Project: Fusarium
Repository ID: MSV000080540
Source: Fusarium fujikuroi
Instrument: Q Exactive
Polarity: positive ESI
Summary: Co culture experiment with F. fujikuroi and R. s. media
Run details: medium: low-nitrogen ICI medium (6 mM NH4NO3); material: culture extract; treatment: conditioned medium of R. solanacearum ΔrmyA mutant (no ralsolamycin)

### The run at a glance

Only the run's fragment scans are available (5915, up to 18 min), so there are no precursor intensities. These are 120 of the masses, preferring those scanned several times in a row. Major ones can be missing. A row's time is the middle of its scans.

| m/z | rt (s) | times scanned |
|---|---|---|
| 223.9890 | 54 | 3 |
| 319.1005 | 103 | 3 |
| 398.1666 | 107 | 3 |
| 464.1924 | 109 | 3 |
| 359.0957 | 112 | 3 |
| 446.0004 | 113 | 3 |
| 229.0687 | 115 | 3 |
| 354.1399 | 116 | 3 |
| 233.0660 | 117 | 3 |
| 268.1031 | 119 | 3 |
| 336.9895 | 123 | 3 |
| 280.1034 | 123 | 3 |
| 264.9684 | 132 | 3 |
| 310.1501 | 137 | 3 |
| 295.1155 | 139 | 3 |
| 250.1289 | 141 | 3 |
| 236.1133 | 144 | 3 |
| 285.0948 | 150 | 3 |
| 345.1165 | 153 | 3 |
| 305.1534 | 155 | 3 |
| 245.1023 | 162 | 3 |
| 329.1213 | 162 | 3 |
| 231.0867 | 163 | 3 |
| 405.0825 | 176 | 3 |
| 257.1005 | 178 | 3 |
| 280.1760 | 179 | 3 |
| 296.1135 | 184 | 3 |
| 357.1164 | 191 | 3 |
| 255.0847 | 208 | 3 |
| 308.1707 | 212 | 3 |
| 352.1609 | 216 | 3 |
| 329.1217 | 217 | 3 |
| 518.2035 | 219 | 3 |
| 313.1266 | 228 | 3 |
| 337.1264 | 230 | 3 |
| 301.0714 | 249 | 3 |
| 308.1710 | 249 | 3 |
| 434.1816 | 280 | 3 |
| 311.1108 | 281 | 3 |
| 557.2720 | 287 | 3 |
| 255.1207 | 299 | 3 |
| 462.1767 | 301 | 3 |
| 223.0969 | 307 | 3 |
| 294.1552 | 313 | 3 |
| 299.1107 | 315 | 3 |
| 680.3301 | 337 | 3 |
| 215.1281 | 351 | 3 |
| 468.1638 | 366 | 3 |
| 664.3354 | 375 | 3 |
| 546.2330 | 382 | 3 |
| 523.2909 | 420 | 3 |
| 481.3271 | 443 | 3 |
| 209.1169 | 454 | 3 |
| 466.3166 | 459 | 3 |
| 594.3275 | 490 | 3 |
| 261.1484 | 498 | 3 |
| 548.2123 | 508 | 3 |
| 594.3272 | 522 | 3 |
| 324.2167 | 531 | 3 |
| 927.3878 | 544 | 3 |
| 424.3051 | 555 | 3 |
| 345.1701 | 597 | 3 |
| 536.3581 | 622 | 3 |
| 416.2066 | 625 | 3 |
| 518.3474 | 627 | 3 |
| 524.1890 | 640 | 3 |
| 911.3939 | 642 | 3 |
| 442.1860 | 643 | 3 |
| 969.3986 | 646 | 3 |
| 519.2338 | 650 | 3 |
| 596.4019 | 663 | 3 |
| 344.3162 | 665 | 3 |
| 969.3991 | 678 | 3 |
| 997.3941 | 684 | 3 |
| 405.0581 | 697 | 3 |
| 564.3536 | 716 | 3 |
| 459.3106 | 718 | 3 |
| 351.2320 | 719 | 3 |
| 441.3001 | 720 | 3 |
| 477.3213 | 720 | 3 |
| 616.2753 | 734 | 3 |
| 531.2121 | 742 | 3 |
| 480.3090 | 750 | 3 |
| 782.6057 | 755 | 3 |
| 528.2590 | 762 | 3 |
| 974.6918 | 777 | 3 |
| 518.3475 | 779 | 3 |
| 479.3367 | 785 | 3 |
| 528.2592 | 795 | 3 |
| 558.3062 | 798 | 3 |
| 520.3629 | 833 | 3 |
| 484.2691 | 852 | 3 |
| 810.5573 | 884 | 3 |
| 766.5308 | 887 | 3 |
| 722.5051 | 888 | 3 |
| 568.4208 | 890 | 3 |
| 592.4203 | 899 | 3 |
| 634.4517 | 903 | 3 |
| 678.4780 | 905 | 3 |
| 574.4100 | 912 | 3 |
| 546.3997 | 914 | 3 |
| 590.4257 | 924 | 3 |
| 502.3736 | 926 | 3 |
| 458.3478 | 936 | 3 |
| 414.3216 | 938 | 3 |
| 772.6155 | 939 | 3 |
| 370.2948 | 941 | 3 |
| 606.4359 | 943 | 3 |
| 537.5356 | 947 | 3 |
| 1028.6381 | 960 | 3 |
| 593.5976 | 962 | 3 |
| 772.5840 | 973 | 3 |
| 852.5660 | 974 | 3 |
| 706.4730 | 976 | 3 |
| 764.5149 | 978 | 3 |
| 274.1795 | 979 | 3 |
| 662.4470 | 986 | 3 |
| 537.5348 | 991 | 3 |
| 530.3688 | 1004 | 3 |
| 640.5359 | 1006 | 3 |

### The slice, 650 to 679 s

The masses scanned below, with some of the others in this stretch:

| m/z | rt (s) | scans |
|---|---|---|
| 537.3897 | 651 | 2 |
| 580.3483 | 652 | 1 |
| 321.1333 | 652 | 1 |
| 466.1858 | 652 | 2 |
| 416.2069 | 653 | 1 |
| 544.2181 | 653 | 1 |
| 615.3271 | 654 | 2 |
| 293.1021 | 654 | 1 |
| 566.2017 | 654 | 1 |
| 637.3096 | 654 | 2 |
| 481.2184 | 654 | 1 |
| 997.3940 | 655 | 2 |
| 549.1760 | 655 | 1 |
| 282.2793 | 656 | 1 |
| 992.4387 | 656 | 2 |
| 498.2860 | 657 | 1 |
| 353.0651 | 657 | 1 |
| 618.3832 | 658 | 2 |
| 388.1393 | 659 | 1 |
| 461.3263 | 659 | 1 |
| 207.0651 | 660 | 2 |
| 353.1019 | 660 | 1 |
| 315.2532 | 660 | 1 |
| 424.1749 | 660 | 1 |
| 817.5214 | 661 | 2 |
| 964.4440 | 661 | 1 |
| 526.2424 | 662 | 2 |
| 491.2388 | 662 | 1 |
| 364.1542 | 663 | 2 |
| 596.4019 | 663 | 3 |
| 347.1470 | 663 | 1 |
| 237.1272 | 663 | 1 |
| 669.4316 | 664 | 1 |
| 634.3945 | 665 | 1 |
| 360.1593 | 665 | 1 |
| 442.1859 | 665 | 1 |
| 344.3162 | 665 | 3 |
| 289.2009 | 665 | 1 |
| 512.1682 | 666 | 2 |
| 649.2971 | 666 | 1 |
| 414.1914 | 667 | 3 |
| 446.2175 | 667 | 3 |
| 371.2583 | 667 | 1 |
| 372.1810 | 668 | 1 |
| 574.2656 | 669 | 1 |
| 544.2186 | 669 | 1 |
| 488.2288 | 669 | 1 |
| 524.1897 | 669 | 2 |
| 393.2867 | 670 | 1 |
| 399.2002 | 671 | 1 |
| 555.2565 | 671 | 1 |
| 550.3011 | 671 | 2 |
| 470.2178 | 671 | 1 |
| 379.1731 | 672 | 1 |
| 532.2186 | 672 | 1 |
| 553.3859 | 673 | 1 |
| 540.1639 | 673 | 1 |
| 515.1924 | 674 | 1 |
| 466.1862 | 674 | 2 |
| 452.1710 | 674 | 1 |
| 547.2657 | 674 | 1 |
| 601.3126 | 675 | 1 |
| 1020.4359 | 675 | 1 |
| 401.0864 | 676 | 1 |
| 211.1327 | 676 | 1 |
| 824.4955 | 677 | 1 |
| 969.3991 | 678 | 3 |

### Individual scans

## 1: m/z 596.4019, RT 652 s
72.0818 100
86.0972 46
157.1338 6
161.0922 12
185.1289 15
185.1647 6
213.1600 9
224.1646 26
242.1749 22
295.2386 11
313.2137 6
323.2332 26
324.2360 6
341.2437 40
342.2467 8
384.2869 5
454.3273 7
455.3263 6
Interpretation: Ion C30H54N5O7+, likely [M+H]+ of C30H53N5O7; structure open. This scan alone may not settle the call.
Peaks: 72.0818 C4H10N+ | 86.0972 C5H12N+ | 157.1338 C8H17N2O+ | 161.0922 C6H13N2O3+ | 185.1289 C9H17N2O2+ | 185.1647 C10H21N2O+ | 213.1600 C11H21N2O2+ | 224.1646 C13H22NO2+ | 295.2386 C17H31N2O2+ | 313.2137 C16H29N2O4+ | 323.2332 C18H31N2O3+ | 341.2437 C18H33N2O4+ | 384.2869 C20H38N3O4+ | 454.3273 C24H44N3O5+ (C6H10N2O2 lost)
Possible structures for C30H53N5O7 [M+H]+ (probability): CCCCCCCCC1CC(=O)NCC(=O)NC(C(C)C)C(=O)NC(CC(C)C)C(=O)NC(C)C(=O)NC(C)C(=O)O1 (in silico) 0.05 | emericellamide D, CCCCCCC(C)C1CC(=O)NCC(=O)NC(C(C)C)C(=O)NC(CC(C)C)C(=O)NC(C)C(=O)NC(C)C(=O)O1 0.03 | emericellamide C, CCCCCCCC1OC(=O)C(C)NC(=O)C(C)NC(=O)C(CC(C)C)NC(=O)C(C(C)C)NC(=O)CNC(=O)C1C 0.03 | something else 0.89

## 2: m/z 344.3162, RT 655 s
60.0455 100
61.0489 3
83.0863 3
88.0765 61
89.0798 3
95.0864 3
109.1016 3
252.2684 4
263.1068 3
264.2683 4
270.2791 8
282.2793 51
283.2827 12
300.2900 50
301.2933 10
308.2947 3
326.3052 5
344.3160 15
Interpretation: Ion C20H42NO3+, likely [M+H]+ of C20H41NO3; structure open.
Peaks: 60.0455 C2H6NO+ | 88.0765 C4H10NO+ | 252.2684 C17H34N+ (C3H8O3 lost) | 270.2791 C17H36NO+ (C3H6O2 lost) | 282.2793 C18H36NO+ (C2H6O2 lost) | 300.2900 C18H38NO2+ (C2H4O lost) | 326.3052 C20H40NO2+ (H2O lost) | 344.3160 C20H42NO3+ (precursor)
Possible structures for C20H41NO3 [M+H]+ (probability): 4-(hydroxymethyl)-2-methyl-6-tetradecyl-1,3-oxazinan-5-ol, CCCCCCCCCCCCCCC1OC(C)NC(CO)C1O 0.39 | something else 0.61

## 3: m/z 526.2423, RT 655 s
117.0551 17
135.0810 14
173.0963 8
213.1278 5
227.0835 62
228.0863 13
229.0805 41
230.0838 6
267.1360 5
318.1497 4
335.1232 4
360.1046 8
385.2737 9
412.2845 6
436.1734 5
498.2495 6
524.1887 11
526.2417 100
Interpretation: Low-mass fragments fit 135.0810 C9H11O+, 117.0551 C5H9O3+.

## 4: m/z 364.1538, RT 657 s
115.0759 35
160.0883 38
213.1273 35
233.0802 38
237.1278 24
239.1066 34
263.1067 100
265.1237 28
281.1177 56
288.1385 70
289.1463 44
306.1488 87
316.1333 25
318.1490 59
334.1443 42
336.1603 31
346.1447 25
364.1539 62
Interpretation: Composition C22H22NO4+; not identified further.
Peaks: 115.0759 C6H11O2+ | 160.0883 C11H12O+• | 213.1273 C15H17O+ (C7H5NO3 lost) | 237.1278 C17H17O+ (C5H5NO3 lost) | 239.1066 C16H15O2+ (C6H7NO2 lost) | 263.1067 C18H15O2+ (C4H7NO2 lost) | 265.1237 C18H17O2+ (C4H5NO2 lost) | 281.1177 C18H17O3+ (C4H5NO lost) | 288.1385 C20H18NO+ (C2H4O3 lost) | 289.1463 C20H19NO+• | 306.1488 C20H20NO2+ (C2H2O2 lost) | 316.1333 C21H18NO2+ (CH4O2 lost) | 318.1490 C21H20NO2+ (CH2O2 lost) | 334.1443 C21H20NO3+ (CH2O lost) | 336.1603 C21H22NO3+ (CO lost) | 346.1447 C22H20NO3+ (H2O lost) | 364.1539 C22H22NO4+ (precursor)

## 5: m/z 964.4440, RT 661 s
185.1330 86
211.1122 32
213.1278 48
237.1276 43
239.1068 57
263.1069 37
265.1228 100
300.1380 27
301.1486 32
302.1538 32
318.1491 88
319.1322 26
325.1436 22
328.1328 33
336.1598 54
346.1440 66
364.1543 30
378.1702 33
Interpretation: Ion C50H66N3O16+, likely [2M+NH4]+ of C25H31NO8; structure open. This ion alone may not settle the call.
Peaks: 185.1330 C14H17+ | 211.1122 C15H15O+ | 213.1278 C15H17O+ | 237.1276 C17H17O+ | 239.1068 C16H15O2+ | 263.1069 C18H15O2+ | 265.1228 C18H17O2+ | 300.1380 C18H20O4+• | 302.1538 C21H20NO+ | 318.1491 C21H20NO2+ | 319.1322 C19H17N3O2+• | 328.1328 C19H20O5+• | 336.1598 C21H22NO3+ | 346.1440 C22H20NO3+ | 364.1543 C22H22NO4+ | 378.1702 C23H24NO4+

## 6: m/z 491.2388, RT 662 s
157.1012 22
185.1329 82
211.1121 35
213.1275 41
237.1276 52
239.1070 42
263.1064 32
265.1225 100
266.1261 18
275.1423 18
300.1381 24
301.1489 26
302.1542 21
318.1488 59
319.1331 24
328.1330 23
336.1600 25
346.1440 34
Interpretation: Ion C25H35N2O8+, likely [M+NH4]+ of C25H31NO8; structure open.
Peaks: 157.1012 C12H13+ | 185.1329 C14H17+ | 211.1121 C15H15O+ | 213.1275 C15H17O+ | 237.1276 C17H17O+ | 239.1070 C16H15O2+ | 265.1225 C18H17O2+ | 328.1330 C22H18NO2+ | 346.1440 C22H20NO3+
Possible structures for C25H31NO8 [M+NH4]+ (probability): CC=C(C=C(C)C=C(C)C=CC=C(C)C(=O)C12OC1C(O)(CCOC(C)=O)NC2=O)C(=O)OC (in silico) 0.12 | something else 0.88

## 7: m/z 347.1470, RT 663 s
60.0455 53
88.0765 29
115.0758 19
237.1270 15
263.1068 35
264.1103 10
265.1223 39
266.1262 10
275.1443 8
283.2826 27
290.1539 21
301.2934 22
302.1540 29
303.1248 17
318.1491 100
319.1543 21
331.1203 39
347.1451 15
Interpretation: Low-mass fragments fit 115.0758 C6H11O2+, 88.0765 C4H10NO+.

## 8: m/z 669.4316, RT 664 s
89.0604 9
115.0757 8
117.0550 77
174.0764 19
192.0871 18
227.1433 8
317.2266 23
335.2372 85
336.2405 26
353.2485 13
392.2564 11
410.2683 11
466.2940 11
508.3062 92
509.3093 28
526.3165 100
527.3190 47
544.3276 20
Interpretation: Low-mass fragments fit 117.0550 C5H9O3+, 115.0757 C6H11O2+, 89.0604 C4H9O2+. Candidate ion formulas, none certain: C35H61N2O10+ 0.20.

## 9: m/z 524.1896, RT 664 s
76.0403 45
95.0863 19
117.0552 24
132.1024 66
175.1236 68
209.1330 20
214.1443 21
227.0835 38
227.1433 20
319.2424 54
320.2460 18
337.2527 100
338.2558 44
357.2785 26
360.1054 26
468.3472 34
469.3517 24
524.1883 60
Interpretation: Ion C26H31NNaO9+, likely [M+Na]+ of C26H31NO9; structure open. This ion alone may not settle the call.
Peaks: 76.0403 C2H6NO2+ | 95.0863 C7H11+ | 117.0552 C5H9O3+ | 132.1024 C6H14NO2+ | 209.1330 C16H17+ | 214.1443 C11H20NO3+ | 227.1433 C16H19O+ | 360.1054 C16H19NNaO7+ (C10H12O2 lost) | 524.1883 C26H31NNaO9+ (precursor)

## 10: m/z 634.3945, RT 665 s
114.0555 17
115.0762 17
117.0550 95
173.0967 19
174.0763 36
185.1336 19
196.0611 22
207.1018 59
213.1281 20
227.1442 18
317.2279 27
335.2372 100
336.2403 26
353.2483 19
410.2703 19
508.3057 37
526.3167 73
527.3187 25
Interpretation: Candidate ion formulas, none certain: C35H56NO9+ 0.74. Assuming C35H56NO9+: assigned product ions: 410.2703 C26H36NO3+, 353.2483 C24H33O2+, 335.2372 C24H31O+, 317.2279 C24H29+, 227.1442 C16H19O+, 213.1281 C15H17O+, 207.1018 C12H15O3+, 196.0611 C9H10NO4+, 185.1336 C14H17+, 174.0763 C7H12NO4+, 173.0967 C12H13O+, 117.0550 C5H9O3+, 115.0762 C6H11O2+.

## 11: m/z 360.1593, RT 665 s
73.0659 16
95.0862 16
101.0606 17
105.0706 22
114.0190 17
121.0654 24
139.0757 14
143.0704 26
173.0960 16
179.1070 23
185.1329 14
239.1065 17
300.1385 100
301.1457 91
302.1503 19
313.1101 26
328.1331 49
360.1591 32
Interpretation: Ion formula probably C23H22NO3+. This ion alone may not settle the call.
Peaks: 73.0659 C4H9O+ | 95.0862 C7H11+ | 101.0606 C5H9O2+ | 105.0706 C8H9+ | 114.0190 C4H4NO3+ | 121.0654 C8H9O+ | 139.0757 C8H11O2+ | 143.0704 C7H11O3+ | 173.0960 C12H13O+ (C11H9NO2 lost) | 179.1070 C11H15O2+ (C12H7NO lost) | 185.1329 C14H17+ (C9H5NO3 lost) | 239.1065 C16H15O2+ (C7H7NO lost) | 300.1385 C21H18NO+ (C2H4O2 lost) | 313.1101 C21H15NO2+• | 328.1331 C22H18NO2+ (CH4O lost) | 360.1591 C23H22NO3+ (precursor)

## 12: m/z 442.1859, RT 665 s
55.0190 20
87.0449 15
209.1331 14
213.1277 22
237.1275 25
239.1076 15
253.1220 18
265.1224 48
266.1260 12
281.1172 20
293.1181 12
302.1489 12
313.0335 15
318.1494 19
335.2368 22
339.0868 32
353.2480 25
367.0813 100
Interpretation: Ion formula probably C24H28NO7+.
Peaks: 55.0190 C3H3O+ | 87.0449 C4H7O2+ | 209.1331 C16H17+ | 213.1277 C15H17O+ | 237.1275 C17H17O+ | 239.1076 C16H15O2+ | 265.1224 C18H17O2+ (C6H11NO5 lost) | 281.1172 C18H17O3+ (C6H11NO4 lost) | 293.1181 C19H17O3+ (C5H11NO4 lost) | 318.1494 C21H20NO2+ (C3H8O5 lost) | 339.0868 C19H15O6+ (C5H13NO lost)
Possible structures for C24H27NO7 [M+H]+ (probability): Platensimycin, CC12CC34C=CC(=O)C(C)(CCC(=O)Nc5c(O)ccc(C(=O)O)c5O)C3C(CC1C4)O2 0.16 | Platencin A1, C=C1CC23C=CC(=O)C(C)(CCC(=O)Nc4c(O)ccc(C(=O)O)c4O)C2CC1CC3O 0.06 | something else 0.78

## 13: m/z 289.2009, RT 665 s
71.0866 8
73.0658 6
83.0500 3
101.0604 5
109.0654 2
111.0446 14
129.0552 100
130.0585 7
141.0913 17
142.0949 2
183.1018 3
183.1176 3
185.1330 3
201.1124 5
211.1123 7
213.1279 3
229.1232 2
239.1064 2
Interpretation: Ion C15H29O5+, likely [M+H]+ of C15H28O5; structure open. Likely class: Fatty Acyls.
Peaks: 71.0866 C5H11+ | 73.0658 C4H9O+ | 101.0604 C5H9O2+ (C10H20O3 lost) | 111.0446 C6H7O2+ | 129.0552 C6H9O3+ (C9H20O2 lost) | 141.0913 C8H13O2+ (C7H16O3 lost) | 201.1124 C10H17O4+ (C5H12O lost)

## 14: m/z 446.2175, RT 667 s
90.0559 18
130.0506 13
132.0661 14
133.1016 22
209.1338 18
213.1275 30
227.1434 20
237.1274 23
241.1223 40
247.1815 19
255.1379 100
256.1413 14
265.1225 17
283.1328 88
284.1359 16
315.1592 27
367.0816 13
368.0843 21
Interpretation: Ion formula probably C24H32NO7+.
Peaks: 90.0559 C3H8NO2+ | 130.0506 C5H8NO3+ | 132.0661 C5H10NO3+ | 133.1016 C10H13+ | 209.1338 C16H17+ | 213.1275 C15H17O+ | 227.1434 C16H19O+ | 237.1274 C17H17O+ | 241.1223 C16H17O2+ | 255.1379 C17H19O2+ (C7H13NO5 lost) | 265.1225 C18H17O2+ (C6H15NO5 lost) | 283.1328 C18H19O3+ (C6H13NO4 lost) | 315.1592 C19H23O4+ (C5H9NO3 lost)

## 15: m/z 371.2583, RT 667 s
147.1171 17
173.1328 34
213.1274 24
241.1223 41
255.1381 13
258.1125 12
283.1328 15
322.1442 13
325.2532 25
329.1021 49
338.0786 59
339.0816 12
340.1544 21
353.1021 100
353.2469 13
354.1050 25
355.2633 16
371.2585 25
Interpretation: Ion formula probably C24H35O3+. Some main peaks are unassigned, so the spectrum may be mixed.

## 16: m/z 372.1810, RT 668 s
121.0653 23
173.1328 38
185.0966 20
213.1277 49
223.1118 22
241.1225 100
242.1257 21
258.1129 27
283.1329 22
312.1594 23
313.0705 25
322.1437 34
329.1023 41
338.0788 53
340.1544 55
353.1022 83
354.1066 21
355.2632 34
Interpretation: Composition C21H26NO5+; not identified further.
Peaks: 121.0653 C8H9O+ | 173.1328 C13H17+ (C8H9NO5 lost) | 185.0966 C13H13O+ (C8H13NO4 lost) | 213.1277 C15H17O+ (C6H9NO4 lost) | 223.1118 C16H15O+ (C5H11NO4 lost) | 241.1225 C16H17O2+ (C5H9NO3 lost) | 258.1129 C15H16NO3+ (C6H10O2 lost) | 283.1329 C18H19O3+ (C3H7NO2 lost) | 312.1594 C19H22NO3+ (C2H4O2 lost) | 322.1437 C20H20NO3+ | 340.1544 C20H22NO4+ (CH4O lost)

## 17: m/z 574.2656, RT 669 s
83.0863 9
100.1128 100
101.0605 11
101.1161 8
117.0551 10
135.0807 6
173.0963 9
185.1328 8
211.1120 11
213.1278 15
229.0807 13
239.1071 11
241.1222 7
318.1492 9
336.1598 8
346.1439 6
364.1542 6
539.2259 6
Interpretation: Low-mass fragments fit 135.0807 C9H11O+, 117.0551 C5H9O3+, 101.0605 C5H9O2+, 100.1128 C6H14N+, 83.0863 C6H11+. Candidate ion formulas, none certain: C30H40NO10+ 0.22.

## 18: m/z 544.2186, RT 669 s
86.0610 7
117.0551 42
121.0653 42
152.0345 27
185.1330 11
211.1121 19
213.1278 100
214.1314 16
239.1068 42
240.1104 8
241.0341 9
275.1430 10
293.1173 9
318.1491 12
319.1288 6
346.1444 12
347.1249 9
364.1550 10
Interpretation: Low-mass fragments fit 121.0653 C8H9O+, 117.0551 C5H9O3+, 86.0610 C4H8NO+.

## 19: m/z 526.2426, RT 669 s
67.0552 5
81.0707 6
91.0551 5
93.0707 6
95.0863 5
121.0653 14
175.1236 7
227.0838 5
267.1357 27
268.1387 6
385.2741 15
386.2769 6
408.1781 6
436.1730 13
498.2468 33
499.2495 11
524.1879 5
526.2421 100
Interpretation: Ion formula probably C27H37NNaO8+. This ion alone may not settle the call.
Peaks: 67.0552 C5H7+ | 81.0707 C6H9+ | 91.0551 C7H7+ | 93.0707 C7H9+ | 95.0863 C7H11+ | 121.0653 C8H9O+ | 267.1357 C16H20NaO2+ | 385.2741 C25H37O3+ (C2NNaO5 lost) | 408.1781 C22H27NNaO5+ (C5H10O3 lost) | 436.1730 C23H27NNaO6+ (C4H10O2 lost) | 498.2468 C26H37NNaO7+ (CO lost) | 526.2421 C27H37NNaO8+ (precursor)

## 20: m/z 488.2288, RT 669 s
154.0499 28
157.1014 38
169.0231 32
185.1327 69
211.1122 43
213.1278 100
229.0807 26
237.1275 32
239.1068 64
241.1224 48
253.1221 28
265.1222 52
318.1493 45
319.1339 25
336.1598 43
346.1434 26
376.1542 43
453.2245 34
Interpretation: Ion C26H34NO8+, likely [M+H]+ of C26H33NO8; structure open.
Peaks: 154.0499 C7H8NO3+ | 157.1014 C12H13+ | 185.1327 C14H17+ | 211.1122 C15H15O+ | 213.1278 C15H17O+ | 237.1275 C17H17O+ | 239.1068 C16H15O2+ | 241.1224 C16H17O2+ | 265.1222 C18H17O2+ | 336.1598 C21H22NO3+ (C5H12O5 lost) | 346.1434 C19H22O6+• | 376.1542 C23H22NO4+

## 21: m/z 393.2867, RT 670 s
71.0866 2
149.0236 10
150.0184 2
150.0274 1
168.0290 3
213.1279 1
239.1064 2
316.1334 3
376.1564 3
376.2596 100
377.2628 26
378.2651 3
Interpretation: Ion formula probably C21H37N4O3+.
Peaks: 149.0236 C8H5O3+ | 376.2596 C21H34N3O3+ (NH3 lost)
Possible structures for C21H33N3O3 [M+NH4]+ (probability): CC(C)(C)C(=O)Nc1cc(NC(=O)C(C)(C)C)cc(NC(=O)C(C)(C)C)c1 0.25 | something else 0.75

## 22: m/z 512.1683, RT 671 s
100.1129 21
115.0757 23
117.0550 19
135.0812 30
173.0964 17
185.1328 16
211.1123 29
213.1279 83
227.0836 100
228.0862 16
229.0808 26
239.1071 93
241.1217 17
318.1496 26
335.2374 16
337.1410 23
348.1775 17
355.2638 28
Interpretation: Elutes with scan 5, and the two masses fit one molecule, C25H31NO8, as [2M+NH4]+ there and [M+K]+ here. That would make the ion C25H31KNO8+.
Peaks: 100.1129 C6H14N+ | 115.0757 C6H11O2+ | 117.0550 C5H9O3+ | 135.0812 C9H11O+ | 173.0964 C12H13O+ | 185.1328 C14H17+ | 211.1123 C15H15O+ | 213.1279 C15H17O+ | 227.0836 C13H16KO+ | 239.1071 C16H15O2+ | 241.1217 C11H22KO3+ | 318.1496 C21H20NO2+ | 337.1410 C16H26KO5+ (C9H5NO3 lost)

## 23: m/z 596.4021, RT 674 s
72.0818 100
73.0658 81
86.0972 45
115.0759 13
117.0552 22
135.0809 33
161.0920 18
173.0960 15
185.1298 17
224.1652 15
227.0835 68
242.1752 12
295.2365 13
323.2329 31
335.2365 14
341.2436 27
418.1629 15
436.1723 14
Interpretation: Ion C30H54N5O7+, likely [M+H]+ of C30H53N5O7; structure open.
Peaks: 72.0818 C4H10N+ | 73.0658 C4H9O+ | 86.0972 C5H12N+ | 115.0759 C6H11O2+ | 117.0552 C5H9O3+ | 135.0809 C9H11O+ | 161.0920 C6H13N2O3+ | 173.0960 C12H13O+ | 185.1298 C9H17N2O2+ | 224.1652 C13H22NO2+ | 242.1752 C13H24NO3+ | 295.2365 C15H29N5O+•

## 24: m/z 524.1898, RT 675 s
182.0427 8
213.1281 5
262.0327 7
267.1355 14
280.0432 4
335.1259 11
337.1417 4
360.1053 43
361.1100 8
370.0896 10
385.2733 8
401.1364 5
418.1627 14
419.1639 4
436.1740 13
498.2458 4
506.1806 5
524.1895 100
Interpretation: Ion C26H31NNaO9+, likely [M+Na]+ of C26H31NO9; structure open. This ion alone may not settle the call.
Peaks: 182.0427 C6H9NNaO4+ | 213.1281 C15H17O+ | 262.0327 C10H9NNaO6+ | 267.1355 C16H20NaO2+ | 280.0432 C10H11NNaO7+ | 335.1259 C19H20NaO4+ (C7H11NO5 lost) | 337.1417 C19H22NaO4+ (C7H9NO5 lost) | 360.1053 C16H19NNaO7+ (C10H12O2 lost) | 370.0896 C17H17NNaO7+ (C9H14O2 lost) | 401.1364 C23H22NaO5+ (C3H9NO4 lost) | 418.1627 C23H25NNaO5+ (C3H6O4 lost) | 436.1740 C23H27NNaO6+ (C3H4O3 lost) | 506.1806 C26H29NNaO8+ (H2O lost) | 524.1895 C26H31NNaO9+ (precursor)

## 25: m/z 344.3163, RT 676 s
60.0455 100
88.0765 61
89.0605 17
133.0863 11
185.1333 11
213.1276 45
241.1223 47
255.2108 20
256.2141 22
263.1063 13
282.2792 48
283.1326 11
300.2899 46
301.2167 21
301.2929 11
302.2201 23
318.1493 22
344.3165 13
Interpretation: Ion formula probably C20H42NO3+. This scan alone may not settle the call.
Peaks: 60.0455 C2H6NO+ | 88.0765 C4H10NO+ | 282.2792 C18H36NO+ (C2H6O2 lost) | 300.2899 C18H38NO2+ (C2H4O lost) | 344.3165 C20H42NO3+ (precursor)

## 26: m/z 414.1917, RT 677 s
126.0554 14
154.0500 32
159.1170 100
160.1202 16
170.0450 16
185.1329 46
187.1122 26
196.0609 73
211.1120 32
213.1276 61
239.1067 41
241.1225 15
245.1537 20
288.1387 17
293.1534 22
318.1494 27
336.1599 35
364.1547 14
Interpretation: Ion C23H28NO6+, likely [M+H]+ of C23H27NO6; structure open.
Peaks: 126.0554 C6H8NO2+ | 154.0500 C7H8NO3+ | 159.1170 C12H15+ | 170.0450 C7H8NO4+ | 185.1329 C14H17+ | 187.1122 C13H15O+ | 196.0609 C9H10NO4+ | 211.1120 C15H15O+ | 213.1276 C15H17O+ | 239.1067 C16H15O2+ (C7H13NO4 lost) | 241.1225 C16H17O2+ (C7H11NO4 lost) | 245.1537 C16H21O2+ (C7H7NO4 lost) | 288.1387 C20H18NO+ | 293.1534 C20H21O2+ (C3H7NO4 lost) | 318.1494 C21H20NO2+ | 336.1599 C21H22NO3+ (C2H6O3 lost) | 364.1547 C22H22NO4+

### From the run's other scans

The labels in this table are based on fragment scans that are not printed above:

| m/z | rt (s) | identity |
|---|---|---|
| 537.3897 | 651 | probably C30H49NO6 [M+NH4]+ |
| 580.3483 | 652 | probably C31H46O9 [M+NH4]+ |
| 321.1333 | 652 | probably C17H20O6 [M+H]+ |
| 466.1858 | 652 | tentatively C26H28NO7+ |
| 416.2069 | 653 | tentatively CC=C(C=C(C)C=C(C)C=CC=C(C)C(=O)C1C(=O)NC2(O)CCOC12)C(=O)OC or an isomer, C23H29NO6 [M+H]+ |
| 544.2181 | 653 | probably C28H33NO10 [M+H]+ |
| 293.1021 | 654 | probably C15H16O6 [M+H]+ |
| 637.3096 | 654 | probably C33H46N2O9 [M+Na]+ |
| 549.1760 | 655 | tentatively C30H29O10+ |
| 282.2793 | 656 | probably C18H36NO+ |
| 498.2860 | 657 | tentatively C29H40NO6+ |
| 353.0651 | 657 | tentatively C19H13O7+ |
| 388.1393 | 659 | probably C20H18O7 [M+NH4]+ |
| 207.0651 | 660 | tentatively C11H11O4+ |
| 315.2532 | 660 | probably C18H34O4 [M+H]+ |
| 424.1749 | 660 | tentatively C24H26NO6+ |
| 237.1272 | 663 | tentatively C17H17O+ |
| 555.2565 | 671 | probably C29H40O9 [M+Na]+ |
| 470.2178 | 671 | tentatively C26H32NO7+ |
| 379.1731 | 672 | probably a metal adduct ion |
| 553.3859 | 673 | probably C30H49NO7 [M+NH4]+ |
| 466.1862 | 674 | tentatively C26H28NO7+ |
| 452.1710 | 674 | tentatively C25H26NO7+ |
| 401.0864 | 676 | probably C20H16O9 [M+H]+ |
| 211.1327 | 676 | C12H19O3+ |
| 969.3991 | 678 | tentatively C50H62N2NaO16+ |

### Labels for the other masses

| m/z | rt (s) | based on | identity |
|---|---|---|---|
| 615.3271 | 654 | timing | probably [M+H]+ of the molecule that gives 637.3096 (C33H46N2O9) |
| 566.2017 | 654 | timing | probably [M+Na]+ of the molecule that gives 544.2181 (C28H33NO10) |
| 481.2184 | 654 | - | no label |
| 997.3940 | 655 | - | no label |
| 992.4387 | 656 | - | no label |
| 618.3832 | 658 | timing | probably [M+Na]+ of the molecule that gives 596.4019 (C30H53N5O7) |
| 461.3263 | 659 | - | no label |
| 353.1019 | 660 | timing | probably [M+H-H2O]+ of the molecule that gives 388.1393 (C20H18O7) |
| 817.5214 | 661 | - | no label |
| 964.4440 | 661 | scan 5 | probably C25H31NO8 [2M+NH4]+ |
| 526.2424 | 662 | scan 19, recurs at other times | tentatively C27H37NNaO8+ (perhaps background, or a peak's tail) |
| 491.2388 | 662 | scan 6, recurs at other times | probably C25H31NO8 [M+NH4]+ (perhaps background, or a peak's tail) |
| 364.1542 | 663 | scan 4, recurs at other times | C22H22NO4+ (perhaps background, or a peak's tail) |
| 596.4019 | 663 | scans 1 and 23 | probably C30H53N5O7 [M+H]+ |
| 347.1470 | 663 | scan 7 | no label |
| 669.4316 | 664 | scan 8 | no label |
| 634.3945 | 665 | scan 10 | no label |
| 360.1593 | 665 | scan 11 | tentatively C23H22NO3+ |
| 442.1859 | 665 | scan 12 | tentatively C24H28NO7+ |
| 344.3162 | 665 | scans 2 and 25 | probably C20H41NO3 [M+H]+ |
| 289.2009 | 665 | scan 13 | probably C15H28O5 [M+H]+ |
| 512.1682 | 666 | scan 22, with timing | probably [M+K]+ of the molecule that gives 964.4440 (C25H31NO8) |
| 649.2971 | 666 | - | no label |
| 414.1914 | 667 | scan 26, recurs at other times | probably C23H27NO6 [M+H]+ (perhaps background, or a peak's tail) |
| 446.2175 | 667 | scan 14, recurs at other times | tentatively C24H32NO7+ (perhaps background, or a peak's tail) |
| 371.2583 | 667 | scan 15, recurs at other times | tentatively C24H35O3+ (the spectrum may be mixed) (perhaps background, or a peak's tail) |
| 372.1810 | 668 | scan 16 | C21H26NO5+ |
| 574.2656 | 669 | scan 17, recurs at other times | no label (perhaps background, or a peak's tail) |
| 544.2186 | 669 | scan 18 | no label |
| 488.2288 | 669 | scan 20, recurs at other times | probably C26H33NO8 [M+H]+ (perhaps background, or a peak's tail) |
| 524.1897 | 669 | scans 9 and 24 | probably C26H31NO9 [M+Na]+ |
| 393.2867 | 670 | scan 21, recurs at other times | tentatively C21H37N4O3+ (perhaps background, or a peak's tail) |
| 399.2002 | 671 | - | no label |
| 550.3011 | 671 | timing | probably [M+NH4]+ of the molecule that gives 555.2565 (C29H40O9) |
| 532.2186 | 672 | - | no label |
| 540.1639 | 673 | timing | probably [M+K]+ of the molecule that gives 524.1897 (C26H31NO9) |
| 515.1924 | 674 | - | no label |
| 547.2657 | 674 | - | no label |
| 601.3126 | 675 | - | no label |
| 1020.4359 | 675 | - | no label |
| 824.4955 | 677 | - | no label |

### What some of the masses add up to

- At 653 s, 2 masses probably come from one molecule, C28H33NO10: 544.2181 [M+H]+ and 566.2017 [M+Na]+.
- At 654 s, 2 masses probably come from one molecule, C33H46N2O9: 637.3096 [M+Na]+ and 615.3271 [M+H]+.
- At 659 s, 2 masses probably come from one molecule, C20H18O7: 388.1393 [M+NH4]+ and 353.1019 [M+H-H2O]+.
- At 661 s, 2 masses probably come from one molecule, C25H31NO8: 964.4440 [2M+NH4]+ and 512.1682 [M+K]+.
- At 663 s, 2 masses probably come from one molecule, C30H53N5O7: 596.4019 [M+H]+ and 618.3832 [M+Na]+.
- At 669 s, 2 masses probably come from one molecule, C26H31NO9: 524.1897 [M+Na]+ and 540.1639 [M+K]+.
- At 671 s, 2 masses probably come from one molecule, C29H40O9: 555.2565 [M+Na]+ and 550.3011 [M+NH4]+.